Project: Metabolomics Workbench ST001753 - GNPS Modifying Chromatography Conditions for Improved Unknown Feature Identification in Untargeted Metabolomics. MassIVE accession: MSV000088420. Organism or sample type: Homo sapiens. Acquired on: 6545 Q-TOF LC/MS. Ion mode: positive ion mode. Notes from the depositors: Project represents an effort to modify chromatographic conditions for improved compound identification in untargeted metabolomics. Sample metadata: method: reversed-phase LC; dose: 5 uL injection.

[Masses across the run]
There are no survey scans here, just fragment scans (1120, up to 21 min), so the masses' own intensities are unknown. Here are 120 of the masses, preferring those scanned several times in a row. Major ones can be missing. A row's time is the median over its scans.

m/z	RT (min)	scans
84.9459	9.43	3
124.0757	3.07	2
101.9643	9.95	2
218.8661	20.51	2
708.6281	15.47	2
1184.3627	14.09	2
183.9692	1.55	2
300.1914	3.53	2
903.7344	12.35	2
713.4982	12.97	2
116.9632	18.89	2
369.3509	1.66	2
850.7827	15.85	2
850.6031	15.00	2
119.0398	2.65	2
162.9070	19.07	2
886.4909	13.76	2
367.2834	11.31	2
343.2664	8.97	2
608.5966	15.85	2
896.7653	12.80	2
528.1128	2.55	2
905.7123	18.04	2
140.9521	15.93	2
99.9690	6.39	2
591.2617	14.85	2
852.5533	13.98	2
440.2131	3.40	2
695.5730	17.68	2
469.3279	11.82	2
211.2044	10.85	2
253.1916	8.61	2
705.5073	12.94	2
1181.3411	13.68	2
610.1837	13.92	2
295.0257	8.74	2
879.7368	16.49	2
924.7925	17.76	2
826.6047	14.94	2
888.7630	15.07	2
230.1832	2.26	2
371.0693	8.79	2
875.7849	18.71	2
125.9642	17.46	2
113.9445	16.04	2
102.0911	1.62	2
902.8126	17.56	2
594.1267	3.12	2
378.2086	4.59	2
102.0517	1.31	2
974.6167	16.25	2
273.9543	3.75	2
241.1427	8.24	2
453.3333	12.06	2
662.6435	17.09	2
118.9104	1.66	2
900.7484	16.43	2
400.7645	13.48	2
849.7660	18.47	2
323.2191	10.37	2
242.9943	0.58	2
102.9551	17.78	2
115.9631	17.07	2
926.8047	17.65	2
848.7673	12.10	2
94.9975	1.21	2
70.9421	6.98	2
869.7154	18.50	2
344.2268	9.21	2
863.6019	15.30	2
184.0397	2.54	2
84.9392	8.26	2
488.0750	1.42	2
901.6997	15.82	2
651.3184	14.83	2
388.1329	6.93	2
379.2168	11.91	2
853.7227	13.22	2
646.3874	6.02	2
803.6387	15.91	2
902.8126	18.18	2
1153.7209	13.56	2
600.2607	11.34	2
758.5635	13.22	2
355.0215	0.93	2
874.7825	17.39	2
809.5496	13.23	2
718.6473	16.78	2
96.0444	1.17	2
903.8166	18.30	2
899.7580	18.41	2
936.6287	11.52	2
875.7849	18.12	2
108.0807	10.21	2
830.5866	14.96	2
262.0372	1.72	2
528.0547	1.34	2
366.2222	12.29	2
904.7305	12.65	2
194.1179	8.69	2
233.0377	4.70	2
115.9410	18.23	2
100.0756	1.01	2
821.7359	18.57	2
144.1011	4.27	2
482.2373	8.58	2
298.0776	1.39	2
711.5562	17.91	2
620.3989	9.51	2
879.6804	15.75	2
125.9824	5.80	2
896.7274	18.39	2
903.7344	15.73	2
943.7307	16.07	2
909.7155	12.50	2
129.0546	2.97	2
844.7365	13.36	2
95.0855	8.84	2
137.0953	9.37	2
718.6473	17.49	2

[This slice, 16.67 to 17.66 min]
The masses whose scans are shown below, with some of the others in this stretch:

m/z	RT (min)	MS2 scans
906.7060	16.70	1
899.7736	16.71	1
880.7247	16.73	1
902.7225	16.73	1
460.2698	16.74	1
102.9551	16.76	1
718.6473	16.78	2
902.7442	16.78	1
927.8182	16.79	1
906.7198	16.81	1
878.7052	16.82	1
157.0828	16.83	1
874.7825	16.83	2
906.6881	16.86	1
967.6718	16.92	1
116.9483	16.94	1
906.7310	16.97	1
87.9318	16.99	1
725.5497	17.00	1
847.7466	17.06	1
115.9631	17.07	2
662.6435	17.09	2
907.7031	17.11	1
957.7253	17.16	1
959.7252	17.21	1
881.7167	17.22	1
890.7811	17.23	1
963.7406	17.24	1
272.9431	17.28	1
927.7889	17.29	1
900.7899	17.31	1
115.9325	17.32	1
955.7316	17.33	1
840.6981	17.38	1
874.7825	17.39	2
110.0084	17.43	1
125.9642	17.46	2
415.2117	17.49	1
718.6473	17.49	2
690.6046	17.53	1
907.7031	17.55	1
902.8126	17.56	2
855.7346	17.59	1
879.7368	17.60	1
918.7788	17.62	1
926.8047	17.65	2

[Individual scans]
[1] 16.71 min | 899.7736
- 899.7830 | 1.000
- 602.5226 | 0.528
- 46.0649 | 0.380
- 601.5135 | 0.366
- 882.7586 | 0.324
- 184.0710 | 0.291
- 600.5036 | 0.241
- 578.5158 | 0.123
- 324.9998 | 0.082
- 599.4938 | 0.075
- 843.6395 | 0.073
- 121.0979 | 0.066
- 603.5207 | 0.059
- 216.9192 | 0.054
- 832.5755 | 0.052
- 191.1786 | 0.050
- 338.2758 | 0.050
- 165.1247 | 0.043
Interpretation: Fragments with one fitting formula: 46.0649 C2H8N+.

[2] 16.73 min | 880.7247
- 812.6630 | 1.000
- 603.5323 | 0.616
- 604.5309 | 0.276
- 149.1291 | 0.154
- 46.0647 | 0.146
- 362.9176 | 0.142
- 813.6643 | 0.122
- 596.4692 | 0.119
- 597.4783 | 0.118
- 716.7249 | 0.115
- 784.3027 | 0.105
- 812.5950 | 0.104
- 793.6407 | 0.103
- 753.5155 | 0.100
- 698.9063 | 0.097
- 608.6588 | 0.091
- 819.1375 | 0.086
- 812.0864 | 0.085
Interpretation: Best ion formula, uncertain: C51H99N3O6P+. Another ion of the same compound would help confirm this. (p = 0.58).
Peak formulas, by exact mass: 812.6630 C46H91N3O6P+ loss of C5H8 | 793.6407 C48H90O6P+ loss of C3H9N3 | 716.7249 C48H94NO2+ | 597.4783 C34H66N2O4P+ | 596.4692 C34H65N2O4P+• | 149.1291 C6H17N2O2+ | 46.0647 C2H8N+

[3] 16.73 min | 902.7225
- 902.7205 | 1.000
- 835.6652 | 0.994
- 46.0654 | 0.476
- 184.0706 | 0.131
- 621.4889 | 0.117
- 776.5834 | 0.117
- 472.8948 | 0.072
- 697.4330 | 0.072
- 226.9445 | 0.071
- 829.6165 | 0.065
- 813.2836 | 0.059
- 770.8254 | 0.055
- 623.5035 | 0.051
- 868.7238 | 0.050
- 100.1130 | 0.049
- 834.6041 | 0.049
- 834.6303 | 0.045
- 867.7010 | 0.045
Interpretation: Best ion formula, uncertain: C58H96NO6+. (p = 0.52).
Peak formulas, by exact mass: 902.7205 precursor | 776.5834 C49H78NO6+ | 623.5035 C41H67O4+ | 621.4889 C41H65O4+ | 100.1130 C6H14N+ | 46.0654 C2H8N+

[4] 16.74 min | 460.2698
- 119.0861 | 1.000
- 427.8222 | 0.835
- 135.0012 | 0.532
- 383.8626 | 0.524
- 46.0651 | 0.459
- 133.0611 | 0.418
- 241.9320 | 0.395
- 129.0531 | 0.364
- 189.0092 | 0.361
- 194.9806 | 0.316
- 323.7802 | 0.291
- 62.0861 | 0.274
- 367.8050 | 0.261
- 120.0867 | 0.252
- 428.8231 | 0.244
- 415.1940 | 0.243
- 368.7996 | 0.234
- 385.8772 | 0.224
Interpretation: Fragments with one fitting formula: 119.0861 C9H11+, 46.0651 C2H8N+.

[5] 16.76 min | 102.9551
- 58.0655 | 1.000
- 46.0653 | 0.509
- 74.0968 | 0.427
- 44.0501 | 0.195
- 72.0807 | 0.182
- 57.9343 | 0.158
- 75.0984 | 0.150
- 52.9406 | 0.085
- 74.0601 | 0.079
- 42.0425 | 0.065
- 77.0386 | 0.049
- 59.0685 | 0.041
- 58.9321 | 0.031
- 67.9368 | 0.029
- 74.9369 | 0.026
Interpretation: Mass differences fit CH3NO to 57.9343.

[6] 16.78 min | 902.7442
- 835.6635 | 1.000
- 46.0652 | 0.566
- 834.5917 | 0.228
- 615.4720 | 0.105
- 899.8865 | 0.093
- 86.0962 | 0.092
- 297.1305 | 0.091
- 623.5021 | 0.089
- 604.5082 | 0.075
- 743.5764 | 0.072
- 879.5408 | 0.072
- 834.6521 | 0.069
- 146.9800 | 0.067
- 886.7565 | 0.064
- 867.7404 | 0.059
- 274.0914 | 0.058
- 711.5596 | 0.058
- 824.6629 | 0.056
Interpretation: Fragments with one fitting formula: 86.0962 C5H12N+, 46.0652 C2H8N+.

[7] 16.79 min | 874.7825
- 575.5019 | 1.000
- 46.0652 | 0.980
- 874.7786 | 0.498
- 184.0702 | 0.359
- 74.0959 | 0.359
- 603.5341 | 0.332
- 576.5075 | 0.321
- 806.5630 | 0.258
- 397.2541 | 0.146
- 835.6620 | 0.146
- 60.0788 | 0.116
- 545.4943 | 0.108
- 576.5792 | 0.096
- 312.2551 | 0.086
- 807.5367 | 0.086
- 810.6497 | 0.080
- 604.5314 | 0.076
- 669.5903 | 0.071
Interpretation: Formula only (level 4): ion C55H104NO6+; adduct uncertain.
Peak formulas, by exact mass: 874.7786 precursor | 604.5314 C38H70NO4+ | 603.5341 C39H71O4+ | 575.5019 C37H67O4+ | 545.4943 C36H65O3+ | 312.2551 C18H34NO3+ | 74.0959 C4H12N+ | 46.0652 C2H8N+

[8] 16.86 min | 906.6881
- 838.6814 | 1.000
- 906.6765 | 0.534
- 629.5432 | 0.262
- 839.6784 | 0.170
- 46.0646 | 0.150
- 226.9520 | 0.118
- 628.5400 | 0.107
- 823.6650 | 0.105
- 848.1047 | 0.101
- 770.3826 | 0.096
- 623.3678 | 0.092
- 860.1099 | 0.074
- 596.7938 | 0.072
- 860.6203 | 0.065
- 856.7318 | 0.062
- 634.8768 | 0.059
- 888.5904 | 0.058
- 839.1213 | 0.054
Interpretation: Fragments with one fitting formula: 46.0646 C2H8N+.

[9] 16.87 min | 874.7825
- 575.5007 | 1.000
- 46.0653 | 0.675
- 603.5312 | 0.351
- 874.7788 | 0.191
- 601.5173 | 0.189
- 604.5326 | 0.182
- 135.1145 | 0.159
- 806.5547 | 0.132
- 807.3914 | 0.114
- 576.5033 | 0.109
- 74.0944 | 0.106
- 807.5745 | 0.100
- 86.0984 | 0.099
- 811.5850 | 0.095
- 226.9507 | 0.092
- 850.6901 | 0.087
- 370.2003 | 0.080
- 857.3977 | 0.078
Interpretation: Ion formula C55H104NO6+; adduct and structure open. (p = 0.95). Class: Glycerolipids.
Peak formulas, by exact mass: 874.7788 precursor | 604.5326 C38H70NO4+ | 603.5312 C39H71O4+ | 601.5173 C39H69O4+ | 575.5007 C37H67O4+

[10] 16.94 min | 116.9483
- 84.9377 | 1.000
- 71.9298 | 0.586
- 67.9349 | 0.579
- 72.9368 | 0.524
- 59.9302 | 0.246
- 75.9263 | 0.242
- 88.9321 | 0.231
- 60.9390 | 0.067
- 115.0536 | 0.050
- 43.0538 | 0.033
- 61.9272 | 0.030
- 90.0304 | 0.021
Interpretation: Reads as inorganic or metal-containing ion. (p = 0.80)

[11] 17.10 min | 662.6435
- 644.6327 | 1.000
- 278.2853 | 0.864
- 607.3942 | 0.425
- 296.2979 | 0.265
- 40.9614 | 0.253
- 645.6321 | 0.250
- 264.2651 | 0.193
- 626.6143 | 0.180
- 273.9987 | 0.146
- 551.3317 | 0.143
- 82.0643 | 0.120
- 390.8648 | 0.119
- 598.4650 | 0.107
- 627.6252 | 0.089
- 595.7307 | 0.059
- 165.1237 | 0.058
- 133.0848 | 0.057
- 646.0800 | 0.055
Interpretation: Likely the lipid Cer 43:2;O2 (C43H83NO3, [M+H]+).

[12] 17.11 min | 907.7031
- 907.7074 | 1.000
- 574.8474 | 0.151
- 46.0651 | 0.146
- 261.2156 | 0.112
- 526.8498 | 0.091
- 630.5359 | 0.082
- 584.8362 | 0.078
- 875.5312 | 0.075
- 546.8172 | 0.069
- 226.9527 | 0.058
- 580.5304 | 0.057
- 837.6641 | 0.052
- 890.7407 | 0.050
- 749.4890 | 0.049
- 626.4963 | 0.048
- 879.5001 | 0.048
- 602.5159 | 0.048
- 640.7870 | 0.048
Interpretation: Fragments with one fitting formula: 46.0651 C2H8N+.

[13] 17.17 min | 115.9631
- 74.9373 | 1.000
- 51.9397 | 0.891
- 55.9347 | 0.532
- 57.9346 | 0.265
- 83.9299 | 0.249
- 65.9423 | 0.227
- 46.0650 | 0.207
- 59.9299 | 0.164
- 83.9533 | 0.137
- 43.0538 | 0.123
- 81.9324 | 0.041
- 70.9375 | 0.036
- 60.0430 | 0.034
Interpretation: Reads as inorganic or metal-containing ion. (p = 0.80)

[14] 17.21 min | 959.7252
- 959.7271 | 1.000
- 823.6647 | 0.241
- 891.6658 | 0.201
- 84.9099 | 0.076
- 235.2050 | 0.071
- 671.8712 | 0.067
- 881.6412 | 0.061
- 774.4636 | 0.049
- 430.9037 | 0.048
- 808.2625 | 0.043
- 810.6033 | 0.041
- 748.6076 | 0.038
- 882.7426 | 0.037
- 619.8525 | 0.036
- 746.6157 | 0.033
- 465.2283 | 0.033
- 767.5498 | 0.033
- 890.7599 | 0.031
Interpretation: Mass differences fit C5H8 to 891.6658.

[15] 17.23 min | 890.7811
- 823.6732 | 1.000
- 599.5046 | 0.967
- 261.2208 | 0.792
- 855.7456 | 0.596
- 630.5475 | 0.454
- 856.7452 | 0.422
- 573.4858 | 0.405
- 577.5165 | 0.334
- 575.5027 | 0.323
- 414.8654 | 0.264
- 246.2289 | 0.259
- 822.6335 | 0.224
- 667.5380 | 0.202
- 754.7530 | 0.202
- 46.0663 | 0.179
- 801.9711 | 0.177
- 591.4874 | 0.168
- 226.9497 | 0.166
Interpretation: Mass differences fit H2O + NH3 to 855.7456. Fragments with one fitting formula: 46.0663 C2H8N+.

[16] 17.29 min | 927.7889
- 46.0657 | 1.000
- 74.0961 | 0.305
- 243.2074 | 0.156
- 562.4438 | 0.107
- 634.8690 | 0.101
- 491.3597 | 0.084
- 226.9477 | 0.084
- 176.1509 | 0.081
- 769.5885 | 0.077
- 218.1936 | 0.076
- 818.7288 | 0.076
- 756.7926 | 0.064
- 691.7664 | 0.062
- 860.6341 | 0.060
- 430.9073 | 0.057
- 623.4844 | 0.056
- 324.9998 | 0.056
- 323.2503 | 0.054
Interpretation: Fragments with one fitting formula: 74.0961 C4H12N+, 46.0657 C2H8N+.

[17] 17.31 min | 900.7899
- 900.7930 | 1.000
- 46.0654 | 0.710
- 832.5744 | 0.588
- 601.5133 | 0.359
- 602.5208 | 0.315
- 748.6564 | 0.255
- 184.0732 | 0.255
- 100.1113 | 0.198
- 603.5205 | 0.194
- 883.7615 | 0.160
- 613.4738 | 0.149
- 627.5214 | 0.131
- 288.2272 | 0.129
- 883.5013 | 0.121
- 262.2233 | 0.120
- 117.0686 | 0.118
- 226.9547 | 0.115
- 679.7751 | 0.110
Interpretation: Mass differences fit NH3 to 883.7615. Fragments with one fitting formula: 100.1113 C6H14N+, 46.0654 C2H8N+.

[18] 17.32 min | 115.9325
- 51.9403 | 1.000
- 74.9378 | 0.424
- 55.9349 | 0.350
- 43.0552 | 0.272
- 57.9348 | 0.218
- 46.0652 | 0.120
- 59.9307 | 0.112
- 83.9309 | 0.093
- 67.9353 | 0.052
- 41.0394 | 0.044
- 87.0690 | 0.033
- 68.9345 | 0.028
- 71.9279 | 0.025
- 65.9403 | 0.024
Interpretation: Not annotated.

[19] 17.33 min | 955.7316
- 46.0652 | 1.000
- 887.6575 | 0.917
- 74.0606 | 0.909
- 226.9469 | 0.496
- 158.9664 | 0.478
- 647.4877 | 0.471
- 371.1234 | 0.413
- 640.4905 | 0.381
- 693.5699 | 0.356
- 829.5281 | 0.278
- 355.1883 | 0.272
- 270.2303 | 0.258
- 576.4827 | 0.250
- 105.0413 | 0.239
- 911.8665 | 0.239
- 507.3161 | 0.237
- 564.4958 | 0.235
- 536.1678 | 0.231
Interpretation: Fragments with one fitting formula: 74.0606 C3H8NO+, 46.0652 C2H8N+.

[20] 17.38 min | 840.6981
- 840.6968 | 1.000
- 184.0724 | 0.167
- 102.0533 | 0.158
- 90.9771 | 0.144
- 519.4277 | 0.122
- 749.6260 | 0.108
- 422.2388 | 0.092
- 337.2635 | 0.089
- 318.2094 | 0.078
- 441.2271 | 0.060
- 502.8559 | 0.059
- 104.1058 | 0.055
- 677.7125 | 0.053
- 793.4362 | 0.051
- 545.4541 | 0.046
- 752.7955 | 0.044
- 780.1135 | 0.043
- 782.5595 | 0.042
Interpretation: Best ion formula, uncertain: C46H96N3NaO6P+. Another ion of the same compound would help confirm this. (p = 0.51).
Peak formulas, by exact mass: 840.6968 precursor | 749.6260 C43H87N2NaO4P+ loss of C3H9NO2 | 104.1058 C5H14NO+

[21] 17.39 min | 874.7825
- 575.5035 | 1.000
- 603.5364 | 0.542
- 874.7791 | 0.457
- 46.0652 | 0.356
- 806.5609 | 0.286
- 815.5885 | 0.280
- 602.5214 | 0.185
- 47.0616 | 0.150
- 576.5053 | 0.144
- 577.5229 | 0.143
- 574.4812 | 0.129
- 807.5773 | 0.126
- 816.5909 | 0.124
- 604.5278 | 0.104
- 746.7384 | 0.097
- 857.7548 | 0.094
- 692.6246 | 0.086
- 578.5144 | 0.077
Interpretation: Ion formula C55H104NO6+; adduct and structure open. (p = 0.99). Class: Glycerolipids.
Peak formulas, by exact mass: 874.7791 precursor | 857.7548 C55H101O6+ loss of NH3 | 746.7384 C49H96NO3+ | 604.5278 C38H70NO4+ | 603.5364 C39H71O4+ | 578.5144 C36H68NO4+ | 575.5035 C37H67O4+ | 574.4812 C36H64NO4+

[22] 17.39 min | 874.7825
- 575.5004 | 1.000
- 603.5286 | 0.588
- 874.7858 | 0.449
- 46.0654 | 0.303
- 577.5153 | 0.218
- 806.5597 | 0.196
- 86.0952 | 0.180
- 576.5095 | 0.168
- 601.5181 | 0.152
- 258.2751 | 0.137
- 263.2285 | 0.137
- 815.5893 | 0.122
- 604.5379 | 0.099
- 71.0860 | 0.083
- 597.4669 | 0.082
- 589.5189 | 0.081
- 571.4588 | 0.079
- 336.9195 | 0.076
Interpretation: Ion formula C55H104NO6+; adduct and structure open. (p = 0.97). Class: Glycerolipids.
Peak formulas, by exact mass: 874.7858 precursor | 601.5181 C39H69O4+ | 589.5189 C38H69O4+ | 577.5153 C37H69O4+ | 576.5095 C37H68O4+• | 575.5004 C37H67O4+ | 71.0860 C5H11+

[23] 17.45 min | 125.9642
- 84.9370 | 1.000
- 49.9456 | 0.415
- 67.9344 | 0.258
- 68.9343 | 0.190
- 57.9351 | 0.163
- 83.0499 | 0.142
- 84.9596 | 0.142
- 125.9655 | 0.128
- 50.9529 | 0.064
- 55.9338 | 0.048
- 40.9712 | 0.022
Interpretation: Reads as inorganic or metal-containing ion. A better scan would help confirm this. (p = 0.78)

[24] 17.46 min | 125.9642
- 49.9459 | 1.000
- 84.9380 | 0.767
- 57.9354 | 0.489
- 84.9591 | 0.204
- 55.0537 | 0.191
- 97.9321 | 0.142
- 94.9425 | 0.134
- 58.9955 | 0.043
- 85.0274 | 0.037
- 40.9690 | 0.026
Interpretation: Reads as inorganic or metal-containing ion. (p = 0.80)

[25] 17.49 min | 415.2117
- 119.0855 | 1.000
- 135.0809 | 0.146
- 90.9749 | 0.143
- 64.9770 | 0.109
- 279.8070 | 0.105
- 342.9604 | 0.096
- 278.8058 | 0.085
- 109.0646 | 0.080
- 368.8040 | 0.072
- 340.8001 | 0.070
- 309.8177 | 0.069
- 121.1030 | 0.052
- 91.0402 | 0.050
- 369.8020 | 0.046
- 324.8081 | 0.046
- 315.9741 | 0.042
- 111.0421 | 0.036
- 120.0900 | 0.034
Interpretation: Best ion formula, uncertain: C24H31O6+. (p = 0.54).
Peak formulas, by exact mass: 135.0809 C9H11O+ | 119.0855 C9H11+ | 109.0646 C7H9O+

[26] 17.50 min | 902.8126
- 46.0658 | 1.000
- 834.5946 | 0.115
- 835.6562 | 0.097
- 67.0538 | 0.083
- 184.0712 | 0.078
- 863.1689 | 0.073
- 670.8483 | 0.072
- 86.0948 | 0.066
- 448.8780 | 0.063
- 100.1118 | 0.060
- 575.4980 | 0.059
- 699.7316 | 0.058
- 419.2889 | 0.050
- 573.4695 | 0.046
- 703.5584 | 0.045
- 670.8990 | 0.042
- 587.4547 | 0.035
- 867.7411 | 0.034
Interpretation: Best ion formula, uncertain: C57H108NO6+. (p = 0.57).
Peak formulas, by exact mass: 699.7316 C49H95O+ | 67.0538 C5H7+

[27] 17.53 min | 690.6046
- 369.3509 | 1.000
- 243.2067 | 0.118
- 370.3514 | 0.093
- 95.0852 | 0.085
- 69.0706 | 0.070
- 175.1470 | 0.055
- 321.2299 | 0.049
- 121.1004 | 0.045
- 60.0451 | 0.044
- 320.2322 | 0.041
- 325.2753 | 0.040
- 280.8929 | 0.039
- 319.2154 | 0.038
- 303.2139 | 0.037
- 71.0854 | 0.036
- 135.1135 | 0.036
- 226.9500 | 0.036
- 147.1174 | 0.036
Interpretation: Best ion formula, uncertain: C43H80NO5+.
Peak formulas, by exact mass: 369.3509 C27H45+ | 175.1470 C13H19+ | 121.1004 C9H13+ | 95.0852 C7H11+ | 69.0706 C5H9+

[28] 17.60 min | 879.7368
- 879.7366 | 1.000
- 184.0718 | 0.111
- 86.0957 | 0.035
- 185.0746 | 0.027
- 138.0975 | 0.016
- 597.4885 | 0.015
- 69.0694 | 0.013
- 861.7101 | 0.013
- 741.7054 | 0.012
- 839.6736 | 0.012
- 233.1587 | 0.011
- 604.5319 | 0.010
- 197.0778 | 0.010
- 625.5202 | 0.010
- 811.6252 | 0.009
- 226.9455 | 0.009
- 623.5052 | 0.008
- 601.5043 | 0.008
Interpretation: Fragments with one fitting formula: 86.0957 C5H12N+, 69.0694 C5H9+.

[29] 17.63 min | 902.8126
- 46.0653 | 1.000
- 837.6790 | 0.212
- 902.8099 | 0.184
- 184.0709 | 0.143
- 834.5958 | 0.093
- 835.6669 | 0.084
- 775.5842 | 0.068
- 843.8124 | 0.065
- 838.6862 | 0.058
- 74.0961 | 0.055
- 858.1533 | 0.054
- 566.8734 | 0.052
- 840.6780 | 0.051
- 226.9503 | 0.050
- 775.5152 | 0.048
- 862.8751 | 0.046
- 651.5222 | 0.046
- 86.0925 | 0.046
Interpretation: Fragments with one fitting formula: 74.0961 C4H12N+, 46.0653 C2H8N+.

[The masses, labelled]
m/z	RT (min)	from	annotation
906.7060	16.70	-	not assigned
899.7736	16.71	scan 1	not assigned
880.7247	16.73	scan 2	tentatively C51H99N3O6P+
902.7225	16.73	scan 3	tentatively C58H96NO6+
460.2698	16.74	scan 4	not assigned
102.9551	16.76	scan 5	not assigned
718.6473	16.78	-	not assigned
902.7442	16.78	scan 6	not assigned
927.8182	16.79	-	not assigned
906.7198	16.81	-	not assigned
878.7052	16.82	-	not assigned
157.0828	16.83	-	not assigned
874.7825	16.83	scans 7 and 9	C55H104NO6+
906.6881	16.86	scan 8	not assigned
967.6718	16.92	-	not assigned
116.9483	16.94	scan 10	probably an inorganic or metal-containing ion
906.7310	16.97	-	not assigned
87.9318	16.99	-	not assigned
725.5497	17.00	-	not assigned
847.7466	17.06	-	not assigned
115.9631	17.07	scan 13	probably an inorganic or metal-containing ion
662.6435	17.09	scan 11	likely Cer 43:2;O2, C43H83NO3 [M+H]+
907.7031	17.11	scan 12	not assigned
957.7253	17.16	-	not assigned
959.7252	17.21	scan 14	not assigned
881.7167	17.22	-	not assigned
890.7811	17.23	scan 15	not assigned
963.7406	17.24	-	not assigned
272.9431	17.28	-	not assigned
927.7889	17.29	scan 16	not assigned
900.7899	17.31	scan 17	not assigned
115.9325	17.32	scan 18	not assigned
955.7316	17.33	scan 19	not assigned
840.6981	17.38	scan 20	tentatively C46H96N3NaO6P+
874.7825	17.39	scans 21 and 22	C55H104NO6+
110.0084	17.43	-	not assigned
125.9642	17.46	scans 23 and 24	probably an inorganic or metal-containing ion
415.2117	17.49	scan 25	tentatively C24H31O6+
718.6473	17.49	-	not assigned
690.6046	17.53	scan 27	tentatively C43H80NO5+
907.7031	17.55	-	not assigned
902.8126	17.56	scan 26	tentatively C57H108NO6+
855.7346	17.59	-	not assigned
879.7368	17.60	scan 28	not assigned
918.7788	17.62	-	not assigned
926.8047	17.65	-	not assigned